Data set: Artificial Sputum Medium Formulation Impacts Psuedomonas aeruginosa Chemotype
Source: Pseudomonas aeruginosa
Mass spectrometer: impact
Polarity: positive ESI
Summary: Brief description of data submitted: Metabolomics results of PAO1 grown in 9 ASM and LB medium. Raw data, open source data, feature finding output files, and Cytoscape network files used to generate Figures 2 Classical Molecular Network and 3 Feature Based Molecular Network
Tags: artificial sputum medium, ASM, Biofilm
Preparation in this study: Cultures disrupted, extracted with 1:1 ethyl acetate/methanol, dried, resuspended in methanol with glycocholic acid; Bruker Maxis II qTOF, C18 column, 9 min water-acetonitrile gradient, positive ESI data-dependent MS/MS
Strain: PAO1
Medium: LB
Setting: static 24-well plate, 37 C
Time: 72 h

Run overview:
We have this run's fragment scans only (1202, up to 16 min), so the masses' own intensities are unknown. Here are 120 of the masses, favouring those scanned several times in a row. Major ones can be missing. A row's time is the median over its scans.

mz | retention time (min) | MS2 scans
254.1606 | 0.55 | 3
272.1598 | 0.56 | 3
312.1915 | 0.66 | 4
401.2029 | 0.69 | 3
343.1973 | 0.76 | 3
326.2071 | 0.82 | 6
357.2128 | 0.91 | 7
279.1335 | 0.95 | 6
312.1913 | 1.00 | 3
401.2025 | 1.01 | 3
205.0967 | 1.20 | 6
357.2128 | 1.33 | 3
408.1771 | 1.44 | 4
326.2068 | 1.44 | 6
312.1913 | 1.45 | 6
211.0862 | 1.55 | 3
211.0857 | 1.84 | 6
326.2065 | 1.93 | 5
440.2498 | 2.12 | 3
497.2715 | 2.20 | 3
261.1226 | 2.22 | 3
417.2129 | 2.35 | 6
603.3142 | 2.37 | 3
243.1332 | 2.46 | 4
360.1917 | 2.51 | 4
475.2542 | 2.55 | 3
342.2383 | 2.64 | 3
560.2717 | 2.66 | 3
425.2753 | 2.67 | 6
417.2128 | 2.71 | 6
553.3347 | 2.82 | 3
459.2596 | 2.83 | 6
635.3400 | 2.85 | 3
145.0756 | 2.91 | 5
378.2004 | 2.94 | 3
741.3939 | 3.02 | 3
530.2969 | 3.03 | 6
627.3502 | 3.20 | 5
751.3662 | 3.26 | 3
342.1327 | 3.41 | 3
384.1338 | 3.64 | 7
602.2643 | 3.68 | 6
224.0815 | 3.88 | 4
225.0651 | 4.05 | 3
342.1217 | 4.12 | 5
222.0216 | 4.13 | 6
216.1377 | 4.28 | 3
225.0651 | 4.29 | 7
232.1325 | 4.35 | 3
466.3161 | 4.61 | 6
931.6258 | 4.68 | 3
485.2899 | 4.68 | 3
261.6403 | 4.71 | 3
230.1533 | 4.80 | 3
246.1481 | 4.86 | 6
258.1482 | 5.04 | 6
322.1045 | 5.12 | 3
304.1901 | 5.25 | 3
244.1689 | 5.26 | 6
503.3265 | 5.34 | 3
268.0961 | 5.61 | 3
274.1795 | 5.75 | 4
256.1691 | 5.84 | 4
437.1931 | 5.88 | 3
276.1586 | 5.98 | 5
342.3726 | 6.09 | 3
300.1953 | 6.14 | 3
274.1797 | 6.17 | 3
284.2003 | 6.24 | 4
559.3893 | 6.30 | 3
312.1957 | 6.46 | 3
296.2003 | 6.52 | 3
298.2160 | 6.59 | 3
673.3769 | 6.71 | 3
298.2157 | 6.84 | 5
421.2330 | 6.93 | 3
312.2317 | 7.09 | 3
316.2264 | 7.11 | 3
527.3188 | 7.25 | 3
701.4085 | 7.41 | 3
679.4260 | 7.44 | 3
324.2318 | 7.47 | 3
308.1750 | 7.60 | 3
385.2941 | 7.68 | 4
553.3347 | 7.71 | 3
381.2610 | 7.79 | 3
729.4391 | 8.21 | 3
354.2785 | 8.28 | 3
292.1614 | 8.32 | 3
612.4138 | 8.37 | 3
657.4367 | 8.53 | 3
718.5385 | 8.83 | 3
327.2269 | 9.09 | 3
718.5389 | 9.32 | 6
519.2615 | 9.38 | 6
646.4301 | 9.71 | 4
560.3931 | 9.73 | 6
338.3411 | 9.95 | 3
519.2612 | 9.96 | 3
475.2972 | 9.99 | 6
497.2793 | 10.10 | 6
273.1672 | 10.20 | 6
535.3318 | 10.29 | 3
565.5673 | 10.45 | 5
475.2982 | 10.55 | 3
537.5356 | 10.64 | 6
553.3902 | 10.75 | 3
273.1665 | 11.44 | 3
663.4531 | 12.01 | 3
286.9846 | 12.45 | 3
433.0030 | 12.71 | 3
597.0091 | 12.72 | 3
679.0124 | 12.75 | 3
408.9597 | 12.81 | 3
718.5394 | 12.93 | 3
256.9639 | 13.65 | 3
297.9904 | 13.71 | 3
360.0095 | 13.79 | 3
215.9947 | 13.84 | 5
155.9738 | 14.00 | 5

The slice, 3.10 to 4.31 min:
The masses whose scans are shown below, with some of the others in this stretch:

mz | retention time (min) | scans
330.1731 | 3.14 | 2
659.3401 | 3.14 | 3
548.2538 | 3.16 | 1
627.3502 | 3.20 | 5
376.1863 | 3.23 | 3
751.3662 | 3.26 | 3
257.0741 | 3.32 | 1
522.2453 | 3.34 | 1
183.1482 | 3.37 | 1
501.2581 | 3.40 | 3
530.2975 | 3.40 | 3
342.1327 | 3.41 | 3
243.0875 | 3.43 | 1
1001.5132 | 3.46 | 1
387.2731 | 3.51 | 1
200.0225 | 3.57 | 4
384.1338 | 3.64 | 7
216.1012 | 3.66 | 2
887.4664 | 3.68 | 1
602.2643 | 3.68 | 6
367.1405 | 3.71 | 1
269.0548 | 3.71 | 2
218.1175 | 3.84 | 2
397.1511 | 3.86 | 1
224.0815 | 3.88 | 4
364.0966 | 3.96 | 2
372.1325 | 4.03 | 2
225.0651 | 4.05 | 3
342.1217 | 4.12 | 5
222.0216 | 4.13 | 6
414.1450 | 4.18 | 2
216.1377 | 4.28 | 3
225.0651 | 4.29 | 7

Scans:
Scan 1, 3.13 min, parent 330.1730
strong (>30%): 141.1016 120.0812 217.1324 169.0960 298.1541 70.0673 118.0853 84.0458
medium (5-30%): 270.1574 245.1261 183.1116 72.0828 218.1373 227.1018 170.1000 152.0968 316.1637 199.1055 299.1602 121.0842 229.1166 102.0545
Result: By mass alone: 102.0545 C4H8NO2+.

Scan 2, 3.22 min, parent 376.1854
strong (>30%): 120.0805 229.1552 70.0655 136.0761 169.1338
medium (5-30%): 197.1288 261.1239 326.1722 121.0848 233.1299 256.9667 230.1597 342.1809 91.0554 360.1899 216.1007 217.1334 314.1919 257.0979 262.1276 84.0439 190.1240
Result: Tentative composition C19H26N3O5+. This ion alone may not settle the call.
Annotated peaks: 70.0655 = C4H8N+; 84.0439 = C4H6NO+; 120.0805 = C8H10N+; 136.0761 = C8H10NO+; 169.1338 = C9H17N2O+; 197.1288 = C10H17N2O2+; 216.1007 = C13H14NO2+; 217.1334 = C13H17N2O+; 229.1552 = C11H21N2O3+; 261.1239 = C14H17N2O3+

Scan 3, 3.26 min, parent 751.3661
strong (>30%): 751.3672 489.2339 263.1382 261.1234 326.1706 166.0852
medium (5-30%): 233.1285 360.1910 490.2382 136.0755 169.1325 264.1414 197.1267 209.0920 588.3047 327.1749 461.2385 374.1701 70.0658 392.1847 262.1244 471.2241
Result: [M+H]+ of C38H50N6O10; probably CC(C)C(NC(=O)C1CCCN1C(=O)C(N)Cc1ccc(O)cc1)C(=O)NC(CCC(=O)O)C(=O)N1CCCC1C(=O)NC(Cc1ccccc1)C(=O)O or a near isomer. Likely class: Carboxylic acids and derivatives.
Annotated peaks: 70.0658 = C4H8N+; 136.0755 = C8H10NO+; 166.0852 = C9H12NO2+; 169.1325 = C9H17N2O+; 197.1267 = C8H15N5O+•; 209.0920 = C10H13N2O3+; 233.1285 = C13H17N2O2+; 261.1234 = C14H17N2O3+; 263.1382 = C14H19N2O3+; 326.1706 = C15H24N3O5+; 360.1910 = C19H26N3O4+; 374.1701 = C19H24N3O5+; 489.2339 = C24H33N4O7+; 588.3047 = C34H42N3O6+; 751.3672 = precursor

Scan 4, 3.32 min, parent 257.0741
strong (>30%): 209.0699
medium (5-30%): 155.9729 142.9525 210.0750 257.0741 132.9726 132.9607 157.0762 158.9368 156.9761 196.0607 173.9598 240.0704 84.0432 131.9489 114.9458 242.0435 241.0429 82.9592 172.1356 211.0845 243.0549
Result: Composition C14H13N2OS+; not identified further. This scan alone may not settle the call.

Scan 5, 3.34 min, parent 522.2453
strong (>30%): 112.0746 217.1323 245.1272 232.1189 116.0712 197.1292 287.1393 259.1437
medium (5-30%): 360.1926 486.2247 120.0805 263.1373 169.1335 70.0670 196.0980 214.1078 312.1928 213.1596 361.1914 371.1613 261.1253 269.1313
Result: Ion C25H36N3O9+, likely [M+H]+ of C25H35N3O9; structure open.
Annotated peaks: 112.0746 = C6H10NO+; 116.0712 = C5H10NO2+; 120.0805 = C8H10N+; 169.1335 = C9H17N2O+; 213.1596 = C11H21N2O2+; 214.1078 = C10H16NO4+; 217.1323 = C13H17N2O+; 245.1272 = C14H17N2O2+; 259.1437 = C15H19N2O2+; 261.1253 = C17H15N3+•; 269.1313 = C21H17+; 287.1393 = C16H19N2O3+; 312.1928 = C17H28O5+•; 360.1926 = C21H28O5+•; 361.1914 = C23H25N2O2+; 371.1613 = C23H21N3O2+•
Candidates for C25H35N3O9 [M+H]+, with the chance of each: O=C(CN1CCCC1C(=O)NC(Cc1ccccc1)C(=O)N1CCCC1C(=O)O)C(O)C(O)C(O)CO (in silico) 0.22; none of these 0.78

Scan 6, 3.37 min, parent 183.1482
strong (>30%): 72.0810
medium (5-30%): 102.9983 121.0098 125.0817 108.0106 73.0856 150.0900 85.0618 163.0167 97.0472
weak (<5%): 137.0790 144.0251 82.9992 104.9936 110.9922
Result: Ion C10H19N2O+, likely [M+H]+ of C10H18N2O; structure open. This scan alone may not settle the call.
Annotated peaks: 72.0810 = C4H10N+

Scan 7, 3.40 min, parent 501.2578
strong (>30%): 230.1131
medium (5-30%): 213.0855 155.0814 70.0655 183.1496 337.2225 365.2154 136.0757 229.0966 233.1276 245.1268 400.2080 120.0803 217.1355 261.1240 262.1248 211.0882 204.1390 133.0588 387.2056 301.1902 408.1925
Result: By mass alone: 155.0814 C7H11N2O2+, 136.0757 C8H10NO+, 120.0803 C8H10N+, 70.0655 C4H8N+. Often a marker: 70.0655 (proline immonium); isomers are possible.

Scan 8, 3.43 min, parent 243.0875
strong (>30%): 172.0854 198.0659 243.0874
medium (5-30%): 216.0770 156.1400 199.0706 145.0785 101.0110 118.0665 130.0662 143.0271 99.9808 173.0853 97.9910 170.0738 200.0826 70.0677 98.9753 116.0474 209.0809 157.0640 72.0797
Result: Composition C12H11N4O2+; not identified further. This scan alone may not settle the call.

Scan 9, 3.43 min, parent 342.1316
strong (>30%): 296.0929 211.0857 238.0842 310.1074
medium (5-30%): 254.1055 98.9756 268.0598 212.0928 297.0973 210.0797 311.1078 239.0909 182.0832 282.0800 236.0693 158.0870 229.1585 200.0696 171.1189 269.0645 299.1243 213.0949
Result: Tentative composition C19H20NO5+.

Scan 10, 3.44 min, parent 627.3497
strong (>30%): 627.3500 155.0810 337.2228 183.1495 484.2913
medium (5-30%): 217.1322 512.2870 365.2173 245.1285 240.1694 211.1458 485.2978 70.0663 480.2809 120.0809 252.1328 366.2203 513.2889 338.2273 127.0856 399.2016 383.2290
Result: Ion C32H47N6O7+, likely [M+H]+ of C32H46N6O7; structure open. Likely class: Polypeptides.
Annotated peaks: 120.0809 = C8H10N+; 127.0856 = C6H11N2O+; 155.0810 = C7H11N2O2+; 183.1495 = C10H19N2O+; 240.1694 = C12H22N3O2+; 245.1285 = C14H17N2O2+; 337.2228 = C17H29N4O3+; 365.2173 = C18H29N4O4+; 383.2290 = C18H31N4O5+; 399.2016 = C21H27N4O4+; 480.2809 = C23H38N5O6+; 484.2913 = C26H38N5O4+; 627.3500 = precursor
Candidates for C32H46N6O7 [M+H]+, with the chance of each: CCC(C)C(NC(=O)C1CCCN1C(=O)CNC(=O)C1CCCN1C(=O)C(N)Cc1ccccc1)C(=O)N1CCCC1C(=O)O (in silico) 0.07; CC(C)CC(NC(=O)C1CCCN1C(=O)CNC(=O)C1CCCN1C(=O)C(N)Cc1ccccc1)C(=O)N1CCCC1C(=O)O (in silico) 0.05; none of these 0.88

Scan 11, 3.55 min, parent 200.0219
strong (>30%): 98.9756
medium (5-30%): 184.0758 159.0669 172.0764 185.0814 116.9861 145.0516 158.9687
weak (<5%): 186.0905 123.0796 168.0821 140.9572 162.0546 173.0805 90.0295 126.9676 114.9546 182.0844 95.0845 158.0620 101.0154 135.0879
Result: Likely calcium adduct ion: CaC6H10NO4+.

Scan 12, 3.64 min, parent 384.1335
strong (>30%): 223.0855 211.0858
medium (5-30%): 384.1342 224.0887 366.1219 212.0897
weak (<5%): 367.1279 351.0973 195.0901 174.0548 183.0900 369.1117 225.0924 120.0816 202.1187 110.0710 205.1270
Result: Tentative composition C23H18N3O3+. This scan alone may not settle the call.
Annotated peaks: 211.0858 = C13H11N2O+; 223.0855 = C14H11N2O+; 366.1219 = C23H16N3O2+; 384.1342 = precursor

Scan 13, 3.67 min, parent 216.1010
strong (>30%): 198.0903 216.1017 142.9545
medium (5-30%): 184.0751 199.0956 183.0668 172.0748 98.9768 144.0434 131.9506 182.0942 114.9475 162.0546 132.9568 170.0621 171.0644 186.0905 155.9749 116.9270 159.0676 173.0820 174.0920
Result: Ion C13H14NO2+, likely [M+H]+ of C13H13NO2; structure open.
Annotated peaks: 144.0434 = C9H6NO+; 162.0546 = C9H8NO2+; 172.0748 = C11H10NO+; 183.0668 = C12H9NO+•; 184.0751 = C12H10NO+; 186.0905 = C12H12NO+; 198.0903 = C13H12NO+; 216.1017 = precursor

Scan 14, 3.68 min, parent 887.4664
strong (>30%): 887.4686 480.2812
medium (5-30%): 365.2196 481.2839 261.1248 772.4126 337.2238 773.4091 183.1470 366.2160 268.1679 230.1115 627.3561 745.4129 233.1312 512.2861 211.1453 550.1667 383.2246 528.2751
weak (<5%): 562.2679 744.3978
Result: Tentative composition C46H63N8O10+. This scan alone may not settle the call.
Annotated peaks: 230.1115 = C7H14N6O3+•; 233.1312 = C18H17+; 261.1248 = C17H15N3+•; 268.1679 = C16H20N4+•; 365.2196 = C19H25N8+; 366.2160 = C22H28N3O2+; 383.2246 = C13H31N6O7+; 550.1667 = C25H24N7O8+; 562.2679 = C35H36N3O4+; 887.4686 = precursor
Candidates for C46H62N8O10 [M+H]+, with the chance of each: CCC(C)C(NC(=O)C1CCCN1C(=O)CNC(=O)C1CCCN1C(=O)C(Cc1ccccc1)NC(=O)C1CCCN1C(=O)C(N)Cc1ccc(O)cc1)C(=O)N1CCCC1C(=O)O 0.26; none of these 0.74

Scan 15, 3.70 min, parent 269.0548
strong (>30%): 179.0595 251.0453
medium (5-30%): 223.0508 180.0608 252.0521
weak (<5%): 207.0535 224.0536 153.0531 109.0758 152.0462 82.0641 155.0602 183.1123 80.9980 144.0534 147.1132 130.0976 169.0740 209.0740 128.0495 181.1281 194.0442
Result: Likely Phenazine-1,6-dicarboxylic acid, O=C(O)c1cccc2nc3c(C(=O)O)cccc3nc12 (C14H8N2O4, [M+H]+). Likely class: Diazanaphthalenes.
Annotated peaks: 179.0595 = C12H7N2+
Candidates for C14H8N2O4 [M+H]+, with the chance of each: Phenazine-1,6-dicarboxylic acid, O=C(O)c1cccc2nc3c(C(=O)O)cccc3nc12 0.78; none of these 0.22

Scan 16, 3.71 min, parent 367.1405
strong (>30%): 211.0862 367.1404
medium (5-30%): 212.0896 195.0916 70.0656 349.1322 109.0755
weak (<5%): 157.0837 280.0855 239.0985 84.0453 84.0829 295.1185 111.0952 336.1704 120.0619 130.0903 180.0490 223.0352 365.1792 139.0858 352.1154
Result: By mass alone: 109.0755 C6H9N2+, 70.0656 C4H8N+.

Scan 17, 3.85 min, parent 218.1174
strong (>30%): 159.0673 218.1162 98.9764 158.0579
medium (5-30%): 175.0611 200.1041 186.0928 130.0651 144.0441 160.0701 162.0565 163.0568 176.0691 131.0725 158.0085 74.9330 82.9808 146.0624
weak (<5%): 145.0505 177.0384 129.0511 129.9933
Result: Composition C13H16NO2+; not identified further. This scan alone may not settle the call.

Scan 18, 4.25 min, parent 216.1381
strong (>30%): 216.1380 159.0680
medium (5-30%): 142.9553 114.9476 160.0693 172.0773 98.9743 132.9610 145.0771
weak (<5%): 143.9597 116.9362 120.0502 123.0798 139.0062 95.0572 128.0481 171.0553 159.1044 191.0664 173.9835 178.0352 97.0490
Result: Ion C14H18NO+, likely [M+H]+ of C14H17NO; structure open. Likely class: Quinolines and derivatives.
Annotated peaks: 159.0680 = C10H9NO+•; 216.1380 = precursor
Candidates for C14H17NO [M+H]+, with the chance of each: 2-isopentylquinoline-4-one, CC(C)CCc1cc(=O)c2ccccc2[nH]1 0.14; Pseudane V, CCCCCc1cc(=O)c2ccccc2[nH]1 0.09; none of these 0.77

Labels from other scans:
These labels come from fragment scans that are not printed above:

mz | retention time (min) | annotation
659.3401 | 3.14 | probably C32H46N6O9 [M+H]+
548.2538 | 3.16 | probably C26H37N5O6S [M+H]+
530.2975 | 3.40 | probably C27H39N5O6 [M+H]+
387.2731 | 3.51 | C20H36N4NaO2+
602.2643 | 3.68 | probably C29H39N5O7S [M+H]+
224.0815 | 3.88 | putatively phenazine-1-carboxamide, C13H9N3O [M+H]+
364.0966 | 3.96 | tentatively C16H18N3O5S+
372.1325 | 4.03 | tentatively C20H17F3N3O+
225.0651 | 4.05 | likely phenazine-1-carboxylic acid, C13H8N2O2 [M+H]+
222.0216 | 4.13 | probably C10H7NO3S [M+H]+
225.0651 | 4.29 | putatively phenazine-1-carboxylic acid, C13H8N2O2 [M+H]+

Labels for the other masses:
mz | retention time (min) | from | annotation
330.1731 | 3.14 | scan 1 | unknown
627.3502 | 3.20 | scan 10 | probably C32H46N6O7 [M+H]+
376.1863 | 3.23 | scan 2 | tentatively C19H26N3O5+
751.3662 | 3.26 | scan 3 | likely CC(C)C(NC(=O)C1CCCN1C(=O)C(N)Cc1ccc(O)cc1)C(=O)NC(CCC(=O)O)C(=O)N1CCCC1C(=O)NC(Cc1ccccc1)C(=O)O or an isomer, C38H50N6O10 [M+H]+
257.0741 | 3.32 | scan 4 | probably C14H13N2OS+
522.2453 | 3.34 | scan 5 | probably C25H35N3O9 [M+H]+
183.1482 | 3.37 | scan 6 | probably C10H18N2O [M+H]+
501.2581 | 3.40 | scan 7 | unknown
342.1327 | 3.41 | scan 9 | tentatively C19H20NO5+
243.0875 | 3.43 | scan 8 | probably C12H11N4O2+
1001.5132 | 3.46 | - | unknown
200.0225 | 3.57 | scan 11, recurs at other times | probably a calcium adduct ion (perhaps background, or a peak's tail)
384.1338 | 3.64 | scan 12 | tentatively C23H18N3O3+
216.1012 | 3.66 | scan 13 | probably C13H13NO2 [M+H]+
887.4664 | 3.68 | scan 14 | tentatively C46H63N8O10+
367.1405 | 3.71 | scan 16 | unknown
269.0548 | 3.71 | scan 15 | likely Phenazine-1,6-dicarboxylic acid, C14H8N2O4 [M+H]+
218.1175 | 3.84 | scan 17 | probably C13H16NO2+
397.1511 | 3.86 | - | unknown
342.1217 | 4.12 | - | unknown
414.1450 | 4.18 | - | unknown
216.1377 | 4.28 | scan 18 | probably C14H17NO [M+H]+